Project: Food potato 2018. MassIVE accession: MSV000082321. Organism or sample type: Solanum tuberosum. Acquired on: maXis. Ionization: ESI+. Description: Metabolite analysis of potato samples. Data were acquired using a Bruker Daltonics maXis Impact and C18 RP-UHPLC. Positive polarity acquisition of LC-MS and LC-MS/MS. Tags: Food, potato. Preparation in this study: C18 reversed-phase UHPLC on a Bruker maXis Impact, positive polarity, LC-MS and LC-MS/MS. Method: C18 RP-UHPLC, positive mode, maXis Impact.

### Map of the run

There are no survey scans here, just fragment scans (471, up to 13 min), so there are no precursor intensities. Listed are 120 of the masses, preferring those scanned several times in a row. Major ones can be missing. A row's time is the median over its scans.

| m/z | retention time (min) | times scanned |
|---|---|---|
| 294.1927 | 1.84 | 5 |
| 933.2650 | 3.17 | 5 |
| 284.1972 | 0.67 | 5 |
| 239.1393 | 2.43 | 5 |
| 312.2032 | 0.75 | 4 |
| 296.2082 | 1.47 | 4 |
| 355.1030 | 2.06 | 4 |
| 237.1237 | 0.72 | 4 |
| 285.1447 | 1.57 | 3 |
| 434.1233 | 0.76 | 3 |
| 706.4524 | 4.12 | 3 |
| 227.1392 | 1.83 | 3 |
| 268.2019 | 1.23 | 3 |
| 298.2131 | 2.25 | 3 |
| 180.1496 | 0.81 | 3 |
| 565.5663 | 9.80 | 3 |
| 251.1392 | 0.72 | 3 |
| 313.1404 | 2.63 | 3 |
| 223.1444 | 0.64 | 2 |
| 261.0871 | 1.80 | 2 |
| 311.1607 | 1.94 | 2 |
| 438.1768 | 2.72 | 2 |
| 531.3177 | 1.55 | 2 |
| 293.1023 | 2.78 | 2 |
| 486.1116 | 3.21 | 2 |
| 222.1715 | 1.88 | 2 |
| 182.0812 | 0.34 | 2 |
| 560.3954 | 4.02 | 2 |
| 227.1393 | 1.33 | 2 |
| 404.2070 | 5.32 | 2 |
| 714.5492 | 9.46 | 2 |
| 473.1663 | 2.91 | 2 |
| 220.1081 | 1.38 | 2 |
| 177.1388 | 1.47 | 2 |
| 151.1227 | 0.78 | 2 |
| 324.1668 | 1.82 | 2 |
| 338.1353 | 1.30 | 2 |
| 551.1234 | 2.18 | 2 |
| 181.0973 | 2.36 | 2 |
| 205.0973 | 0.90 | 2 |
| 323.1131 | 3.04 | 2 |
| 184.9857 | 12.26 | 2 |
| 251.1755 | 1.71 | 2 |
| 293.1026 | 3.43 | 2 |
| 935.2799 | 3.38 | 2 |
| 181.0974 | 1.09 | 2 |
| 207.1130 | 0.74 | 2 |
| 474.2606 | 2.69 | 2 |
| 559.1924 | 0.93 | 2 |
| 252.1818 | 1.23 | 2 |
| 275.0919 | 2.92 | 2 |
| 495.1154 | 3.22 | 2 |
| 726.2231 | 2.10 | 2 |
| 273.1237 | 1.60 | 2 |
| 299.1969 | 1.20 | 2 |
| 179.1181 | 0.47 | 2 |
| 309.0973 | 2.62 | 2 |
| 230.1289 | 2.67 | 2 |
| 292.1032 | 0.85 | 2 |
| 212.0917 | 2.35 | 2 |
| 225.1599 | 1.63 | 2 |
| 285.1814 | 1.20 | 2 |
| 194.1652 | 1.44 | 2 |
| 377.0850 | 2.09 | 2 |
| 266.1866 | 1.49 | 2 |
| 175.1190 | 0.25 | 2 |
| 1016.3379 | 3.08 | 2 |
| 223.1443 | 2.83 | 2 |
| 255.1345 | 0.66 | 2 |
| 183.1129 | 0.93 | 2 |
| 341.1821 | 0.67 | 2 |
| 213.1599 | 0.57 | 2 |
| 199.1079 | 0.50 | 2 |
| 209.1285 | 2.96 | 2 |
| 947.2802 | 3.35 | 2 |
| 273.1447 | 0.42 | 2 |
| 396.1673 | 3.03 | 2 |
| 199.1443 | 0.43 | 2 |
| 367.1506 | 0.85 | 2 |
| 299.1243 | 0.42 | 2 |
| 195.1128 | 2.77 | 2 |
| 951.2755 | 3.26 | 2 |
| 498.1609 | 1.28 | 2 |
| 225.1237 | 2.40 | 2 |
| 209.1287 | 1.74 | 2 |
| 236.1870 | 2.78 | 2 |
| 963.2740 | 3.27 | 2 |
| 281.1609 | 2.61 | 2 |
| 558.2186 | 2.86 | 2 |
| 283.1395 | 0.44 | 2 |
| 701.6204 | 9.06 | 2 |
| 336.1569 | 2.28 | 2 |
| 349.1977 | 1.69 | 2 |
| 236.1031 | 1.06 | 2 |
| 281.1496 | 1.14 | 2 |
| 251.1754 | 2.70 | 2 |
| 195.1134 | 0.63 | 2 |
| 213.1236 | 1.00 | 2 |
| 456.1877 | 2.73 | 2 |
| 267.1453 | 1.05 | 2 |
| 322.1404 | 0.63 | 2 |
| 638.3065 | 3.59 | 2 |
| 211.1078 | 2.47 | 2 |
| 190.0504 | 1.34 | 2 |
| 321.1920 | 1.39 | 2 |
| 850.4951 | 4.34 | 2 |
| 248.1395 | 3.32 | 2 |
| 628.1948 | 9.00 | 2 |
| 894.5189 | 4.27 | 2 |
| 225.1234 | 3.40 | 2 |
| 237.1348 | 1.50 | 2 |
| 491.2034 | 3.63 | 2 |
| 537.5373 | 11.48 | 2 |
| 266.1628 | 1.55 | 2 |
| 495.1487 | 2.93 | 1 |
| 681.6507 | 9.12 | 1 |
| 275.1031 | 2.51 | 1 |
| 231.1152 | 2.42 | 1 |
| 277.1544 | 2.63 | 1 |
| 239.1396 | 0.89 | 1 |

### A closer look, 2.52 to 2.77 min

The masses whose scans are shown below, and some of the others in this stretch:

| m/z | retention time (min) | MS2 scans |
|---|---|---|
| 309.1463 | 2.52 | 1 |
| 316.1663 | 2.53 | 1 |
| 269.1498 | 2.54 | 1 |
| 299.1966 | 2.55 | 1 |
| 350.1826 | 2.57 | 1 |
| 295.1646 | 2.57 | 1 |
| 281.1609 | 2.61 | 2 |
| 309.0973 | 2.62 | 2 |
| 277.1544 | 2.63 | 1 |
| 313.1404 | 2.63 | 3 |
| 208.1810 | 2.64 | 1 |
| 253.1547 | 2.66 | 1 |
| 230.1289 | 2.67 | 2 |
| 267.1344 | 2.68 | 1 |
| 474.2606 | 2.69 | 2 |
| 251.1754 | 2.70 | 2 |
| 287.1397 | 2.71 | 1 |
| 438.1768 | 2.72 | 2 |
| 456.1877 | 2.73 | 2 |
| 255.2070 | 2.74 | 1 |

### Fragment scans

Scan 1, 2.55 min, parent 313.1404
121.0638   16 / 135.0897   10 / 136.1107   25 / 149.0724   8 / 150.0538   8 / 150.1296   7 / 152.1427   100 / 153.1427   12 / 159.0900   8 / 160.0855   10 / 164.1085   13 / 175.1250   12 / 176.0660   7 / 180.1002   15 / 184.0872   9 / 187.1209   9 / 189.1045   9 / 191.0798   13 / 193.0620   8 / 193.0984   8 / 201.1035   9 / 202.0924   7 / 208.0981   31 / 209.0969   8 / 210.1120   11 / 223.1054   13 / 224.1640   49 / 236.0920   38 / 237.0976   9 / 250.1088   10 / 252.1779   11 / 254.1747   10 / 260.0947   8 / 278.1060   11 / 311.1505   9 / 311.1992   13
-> Ion formula probably C14H21N2O6+. This scan alone may not settle the call. Estimated probability 0.70.

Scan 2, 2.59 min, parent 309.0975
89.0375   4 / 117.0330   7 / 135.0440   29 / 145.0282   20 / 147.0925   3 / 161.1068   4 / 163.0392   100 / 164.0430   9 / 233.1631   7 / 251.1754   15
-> Neutral losses: C6H10O4 to 163.0392. Ion formula probably C15H17O7+. This scan alone may not settle the call. Estimated probability 0.81.

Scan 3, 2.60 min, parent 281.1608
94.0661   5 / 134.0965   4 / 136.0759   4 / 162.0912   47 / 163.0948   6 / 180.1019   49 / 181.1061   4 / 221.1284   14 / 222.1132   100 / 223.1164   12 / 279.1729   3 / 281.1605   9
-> C13H21N4O3+ fits the precursor's mass; [M+H]+ of C13H20N4O3. Structure not assigned.

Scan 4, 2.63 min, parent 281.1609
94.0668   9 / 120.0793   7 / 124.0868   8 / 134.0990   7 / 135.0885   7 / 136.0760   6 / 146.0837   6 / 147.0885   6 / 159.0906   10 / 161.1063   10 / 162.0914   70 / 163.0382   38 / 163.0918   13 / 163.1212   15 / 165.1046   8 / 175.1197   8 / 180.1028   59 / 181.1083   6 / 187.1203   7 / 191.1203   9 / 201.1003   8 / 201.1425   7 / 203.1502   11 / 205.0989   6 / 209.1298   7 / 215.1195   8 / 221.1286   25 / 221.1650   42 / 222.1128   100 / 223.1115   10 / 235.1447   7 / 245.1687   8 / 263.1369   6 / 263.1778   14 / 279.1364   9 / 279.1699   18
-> By mass alone: 136.0760 C8H10NO+, 124.0868 C6H10N3+. Formula: undetermined. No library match.

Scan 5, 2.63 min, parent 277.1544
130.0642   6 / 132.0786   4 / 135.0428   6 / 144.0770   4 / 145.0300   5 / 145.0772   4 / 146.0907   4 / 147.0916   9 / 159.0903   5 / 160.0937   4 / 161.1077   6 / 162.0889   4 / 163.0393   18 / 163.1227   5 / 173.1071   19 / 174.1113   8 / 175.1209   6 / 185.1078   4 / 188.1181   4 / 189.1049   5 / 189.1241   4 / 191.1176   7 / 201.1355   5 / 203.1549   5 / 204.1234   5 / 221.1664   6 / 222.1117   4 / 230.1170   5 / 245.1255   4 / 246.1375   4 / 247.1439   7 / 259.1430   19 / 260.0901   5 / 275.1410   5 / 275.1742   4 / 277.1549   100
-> Neutral losses: H2O to 259.1430, CH2O to 247.1439, C2H2O3 to 203.1549. The ion is C15H21N2O3+. This scan alone may not settle the call. Estimated probability 0.96.

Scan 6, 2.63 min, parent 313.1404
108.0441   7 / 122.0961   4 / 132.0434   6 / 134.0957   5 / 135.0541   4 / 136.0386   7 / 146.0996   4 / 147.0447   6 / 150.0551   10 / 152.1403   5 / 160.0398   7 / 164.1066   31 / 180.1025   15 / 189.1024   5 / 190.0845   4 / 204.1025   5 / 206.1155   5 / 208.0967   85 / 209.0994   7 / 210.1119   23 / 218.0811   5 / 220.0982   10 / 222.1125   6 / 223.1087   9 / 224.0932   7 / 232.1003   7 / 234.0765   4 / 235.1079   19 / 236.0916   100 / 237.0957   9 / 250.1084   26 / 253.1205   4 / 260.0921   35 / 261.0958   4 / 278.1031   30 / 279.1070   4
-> Neutral losses: H2O + NH3 to 278.1031. Ion C14H21N2O6+, likely [M+H]+ of C14H20N2O6; structure open. Estimated probability 0.75.

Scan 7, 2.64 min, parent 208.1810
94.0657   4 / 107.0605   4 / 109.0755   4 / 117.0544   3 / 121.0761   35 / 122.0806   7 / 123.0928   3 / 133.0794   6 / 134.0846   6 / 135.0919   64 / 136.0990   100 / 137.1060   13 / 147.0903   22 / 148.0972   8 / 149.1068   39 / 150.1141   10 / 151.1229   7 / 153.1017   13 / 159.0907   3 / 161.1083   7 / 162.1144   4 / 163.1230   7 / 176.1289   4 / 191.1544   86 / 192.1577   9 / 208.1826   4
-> Ion C12H22N3+, likely [M+H]+ of C12H21N3; structure open. Estimated probability 0.88.

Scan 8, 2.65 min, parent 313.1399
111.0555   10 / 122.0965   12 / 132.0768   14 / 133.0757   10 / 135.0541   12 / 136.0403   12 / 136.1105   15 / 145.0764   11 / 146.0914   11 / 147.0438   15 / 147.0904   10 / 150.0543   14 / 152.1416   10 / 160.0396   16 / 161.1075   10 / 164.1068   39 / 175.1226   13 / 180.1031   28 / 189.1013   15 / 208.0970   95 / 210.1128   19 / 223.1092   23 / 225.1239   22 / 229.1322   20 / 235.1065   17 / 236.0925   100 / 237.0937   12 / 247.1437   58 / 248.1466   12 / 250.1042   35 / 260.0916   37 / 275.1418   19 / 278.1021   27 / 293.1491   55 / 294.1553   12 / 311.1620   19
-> Neutral losses: H2O + NH3 to 278.1021, C6H12O6 to 133.0757. Ion C14H21N2O6+, likely [M+H]+ of C14H20N2O6; structure open. This scan alone may not settle the call. Estimated probability 0.70.

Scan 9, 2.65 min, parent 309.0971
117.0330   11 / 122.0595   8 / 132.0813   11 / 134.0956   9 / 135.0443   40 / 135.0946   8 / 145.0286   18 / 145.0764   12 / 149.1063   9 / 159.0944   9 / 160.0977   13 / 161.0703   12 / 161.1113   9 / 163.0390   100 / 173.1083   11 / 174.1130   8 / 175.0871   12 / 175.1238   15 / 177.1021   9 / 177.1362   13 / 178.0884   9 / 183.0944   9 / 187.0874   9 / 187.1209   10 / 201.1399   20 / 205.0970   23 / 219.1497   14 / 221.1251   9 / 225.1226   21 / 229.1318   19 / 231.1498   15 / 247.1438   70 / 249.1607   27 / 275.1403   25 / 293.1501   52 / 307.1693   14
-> Neutral losses: C6H10O4 to 163.0390. Assigned product ions: 163.0390 C9H7O3+, 135.0443 C8H7O2+. Ion formula probably C15H17O7+. Some main peaks are unassigned, so the spectrum may be mixed.

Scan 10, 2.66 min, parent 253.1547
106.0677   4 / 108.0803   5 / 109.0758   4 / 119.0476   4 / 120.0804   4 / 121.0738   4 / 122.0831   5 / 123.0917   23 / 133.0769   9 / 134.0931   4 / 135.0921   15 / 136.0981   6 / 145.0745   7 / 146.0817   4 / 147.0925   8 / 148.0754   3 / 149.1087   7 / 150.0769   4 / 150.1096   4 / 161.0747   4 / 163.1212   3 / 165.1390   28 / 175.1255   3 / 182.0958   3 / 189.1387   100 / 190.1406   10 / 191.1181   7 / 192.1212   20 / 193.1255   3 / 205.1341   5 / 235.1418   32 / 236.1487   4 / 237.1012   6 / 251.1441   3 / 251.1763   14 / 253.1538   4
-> Ion C13H21N2O3+, likely [M+H]+ of C13H20N2O3; structure open. Estimated probability 0.93.

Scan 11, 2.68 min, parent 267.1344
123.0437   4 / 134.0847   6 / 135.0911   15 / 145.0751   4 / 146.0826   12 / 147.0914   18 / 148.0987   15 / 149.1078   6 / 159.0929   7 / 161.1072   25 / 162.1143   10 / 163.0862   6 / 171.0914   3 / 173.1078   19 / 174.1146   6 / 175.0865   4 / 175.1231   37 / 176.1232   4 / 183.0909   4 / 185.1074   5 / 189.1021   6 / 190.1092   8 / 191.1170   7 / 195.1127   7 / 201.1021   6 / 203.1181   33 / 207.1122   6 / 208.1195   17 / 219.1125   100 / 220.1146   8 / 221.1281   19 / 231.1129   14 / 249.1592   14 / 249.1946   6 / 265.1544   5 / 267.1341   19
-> Neutral losses: 2 H2O to 231.1129, CH2O2 to 221.1281, CH2O2 + H2O to 203.1181, C5H8O4 to 135.0911. Ion C13H19N2O4+, likely [M+H]+ of C13H18N2O4; structure open. Estimated probability 0.82. Likely class: Diazines.

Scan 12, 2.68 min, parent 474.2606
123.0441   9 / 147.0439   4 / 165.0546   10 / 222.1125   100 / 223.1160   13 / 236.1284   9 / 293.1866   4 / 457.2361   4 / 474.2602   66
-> Likely Di-dihydrocaffeoyl spermidine, O=C(CCc1ccc(O)c(O)c1)NCCCCNCCCNC(=O)CCc1ccc(O)c(O)c1 (C25H35N3O6, [M+H]+). Estimated probability 0.80. Likely class: Phenols.
Structure candidates for C25H35N3O6 [M+H]+, most likely first:
- 0.80 Di-dihydrocaffeoyl spermidine, O=C(CCc1ccc(O)c(O)c1)NCCCCNCCCNC(=O)CCc1ccc(O)c(O)c1
- 0.06 NCCCCN(CCCNC(=O)CCc1ccc(O)c(O)c1)C(=O)CCc1ccc(O)c(O)c1
- 0.03 NCCCNCCCCN(C(=O)CCc1ccc(O)c(O)c1)C(=O)CCc1ccc(O)c(O)c1
- 0.03 NCCCN(CCCCNC(=O)CCc1ccc(O)c(O)c1)C(=O)CCc1ccc(O)c(O)c1
- 0.08 none of these

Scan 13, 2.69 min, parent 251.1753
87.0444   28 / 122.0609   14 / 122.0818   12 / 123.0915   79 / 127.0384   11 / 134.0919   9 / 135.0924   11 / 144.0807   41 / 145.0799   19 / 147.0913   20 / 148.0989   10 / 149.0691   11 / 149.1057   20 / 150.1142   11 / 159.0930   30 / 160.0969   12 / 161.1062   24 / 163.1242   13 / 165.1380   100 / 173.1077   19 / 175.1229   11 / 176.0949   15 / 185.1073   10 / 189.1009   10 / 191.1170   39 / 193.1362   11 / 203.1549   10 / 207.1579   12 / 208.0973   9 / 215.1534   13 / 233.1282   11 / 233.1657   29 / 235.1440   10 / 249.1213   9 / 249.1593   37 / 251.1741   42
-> Neutral losses: H2O to 233.1657, 2 H2O to 215.1534. Ion formula probably C14H23N2O2+. Estimated probability 0.81.

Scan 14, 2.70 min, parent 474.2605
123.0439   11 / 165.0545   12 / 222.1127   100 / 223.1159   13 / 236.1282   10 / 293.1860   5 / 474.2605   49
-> Assigned ions: 222.1127 C12H16NO3+, 165.0545 C9H9O3+, 123.0439 C7H7O2+. Likely Di-dihydrocaffeoyl spermidine, O=C(CCc1ccc(O)c(O)c1)NCCCCNCCCNC(=O)CCc1ccc(O)c(O)c1 (C25H35N3O6, [M+H]+). Estimated probability 0.81. Likely class: Phenols.
Structure candidates for C25H35N3O6 [M+H]+, most likely first:
- 0.81 Di-dihydrocaffeoyl spermidine, O=C(CCc1ccc(O)c(O)c1)NCCCCNCCCNC(=O)CCc1ccc(O)c(O)c1
- 0.06 NCCCCN(CCCNC(=O)CCc1ccc(O)c(O)c1)C(=O)CCc1ccc(O)c(O)c1
- 0.03 NCCCNCCCCN(C(=O)CCc1ccc(O)c(O)c1)C(=O)CCc1ccc(O)c(O)c1
- 0.03 NCCCN(CCCCNC(=O)CCc1ccc(O)c(O)c1)C(=O)CCc1ccc(O)c(O)c1
- 0.07 none of these

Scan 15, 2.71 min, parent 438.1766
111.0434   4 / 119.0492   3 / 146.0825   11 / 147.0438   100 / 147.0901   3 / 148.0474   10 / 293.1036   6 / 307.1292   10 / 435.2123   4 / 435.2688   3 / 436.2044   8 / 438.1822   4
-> Ion C21H28NO9+, likely [M+NH4]+ of C21H24O9; structure open. This scan alone may not settle the call. Estimated probability 0.72.

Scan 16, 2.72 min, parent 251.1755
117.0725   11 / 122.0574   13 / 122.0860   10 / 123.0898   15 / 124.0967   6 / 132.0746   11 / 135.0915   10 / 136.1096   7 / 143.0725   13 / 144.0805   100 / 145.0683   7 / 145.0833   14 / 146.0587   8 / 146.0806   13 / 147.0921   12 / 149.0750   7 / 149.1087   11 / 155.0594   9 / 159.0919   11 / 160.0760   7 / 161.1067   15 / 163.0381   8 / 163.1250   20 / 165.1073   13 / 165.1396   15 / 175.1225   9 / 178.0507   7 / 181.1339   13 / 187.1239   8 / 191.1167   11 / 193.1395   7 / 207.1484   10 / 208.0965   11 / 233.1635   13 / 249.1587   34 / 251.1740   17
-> Ion formula probably C14H23N2O2+. Some main peaks are unassigned, so the spectrum may be mixed.

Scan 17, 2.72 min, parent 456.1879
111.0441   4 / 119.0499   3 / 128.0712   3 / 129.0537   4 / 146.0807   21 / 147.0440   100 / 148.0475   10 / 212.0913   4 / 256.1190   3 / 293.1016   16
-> Peaks explained: 293.1016 C15H17O6+, 147.0440 C9H7O2+, 146.0807 C6H12NO3+. Ion C21H30NO10+, likely [M+H]+ of C21H29NO10; structure open. Estimated probability 0.75.

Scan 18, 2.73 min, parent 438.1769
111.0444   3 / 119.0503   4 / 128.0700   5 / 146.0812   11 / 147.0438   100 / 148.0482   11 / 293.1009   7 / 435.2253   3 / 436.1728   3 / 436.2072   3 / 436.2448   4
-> Ion formula probably C21H28NO9+. Estimated probability 0.79.

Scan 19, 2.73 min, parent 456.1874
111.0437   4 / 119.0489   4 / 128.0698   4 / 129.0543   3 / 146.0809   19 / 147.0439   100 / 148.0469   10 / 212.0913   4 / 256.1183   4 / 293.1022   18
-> Ion C21H30NO10+, likely [M+H]+ of C21H29NO10; structure open. Estimated probability 0.75.

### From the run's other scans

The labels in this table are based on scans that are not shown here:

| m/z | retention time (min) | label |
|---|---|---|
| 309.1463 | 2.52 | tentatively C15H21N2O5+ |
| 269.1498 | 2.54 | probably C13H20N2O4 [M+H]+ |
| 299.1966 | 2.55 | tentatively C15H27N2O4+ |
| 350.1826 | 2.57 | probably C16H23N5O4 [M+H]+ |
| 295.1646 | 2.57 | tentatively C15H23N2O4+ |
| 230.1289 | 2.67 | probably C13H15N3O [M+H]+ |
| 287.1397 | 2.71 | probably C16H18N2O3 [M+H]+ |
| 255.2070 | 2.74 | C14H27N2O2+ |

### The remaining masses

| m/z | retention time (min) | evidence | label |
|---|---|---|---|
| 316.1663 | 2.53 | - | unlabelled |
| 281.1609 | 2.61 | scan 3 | probably C13H20N4O3 [M+H]+ |
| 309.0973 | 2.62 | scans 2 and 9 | tentatively C15H17O7+ |
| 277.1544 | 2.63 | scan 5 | probably C15H21N2O3+ |
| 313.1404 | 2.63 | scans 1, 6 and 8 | probably C14H20N2O6 [M+H]+ |
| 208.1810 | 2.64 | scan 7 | probably C12H21N3 [M+H]+ |
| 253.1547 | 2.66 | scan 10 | probably C13H20N2O3 [M+H]+ |
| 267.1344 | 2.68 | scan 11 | probably C13H18N2O4 [M+H]+ |
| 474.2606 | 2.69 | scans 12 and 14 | likely Di-dihydrocaffeoyl spermidine, C25H35N3O6 [M+H]+ |
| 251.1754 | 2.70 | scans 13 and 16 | tentatively C14H23N2O2+ |
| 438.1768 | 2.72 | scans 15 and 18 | probably C21H24O9 [M+NH4]+ |
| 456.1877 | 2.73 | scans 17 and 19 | probably C21H29NO10 [M+H]+ |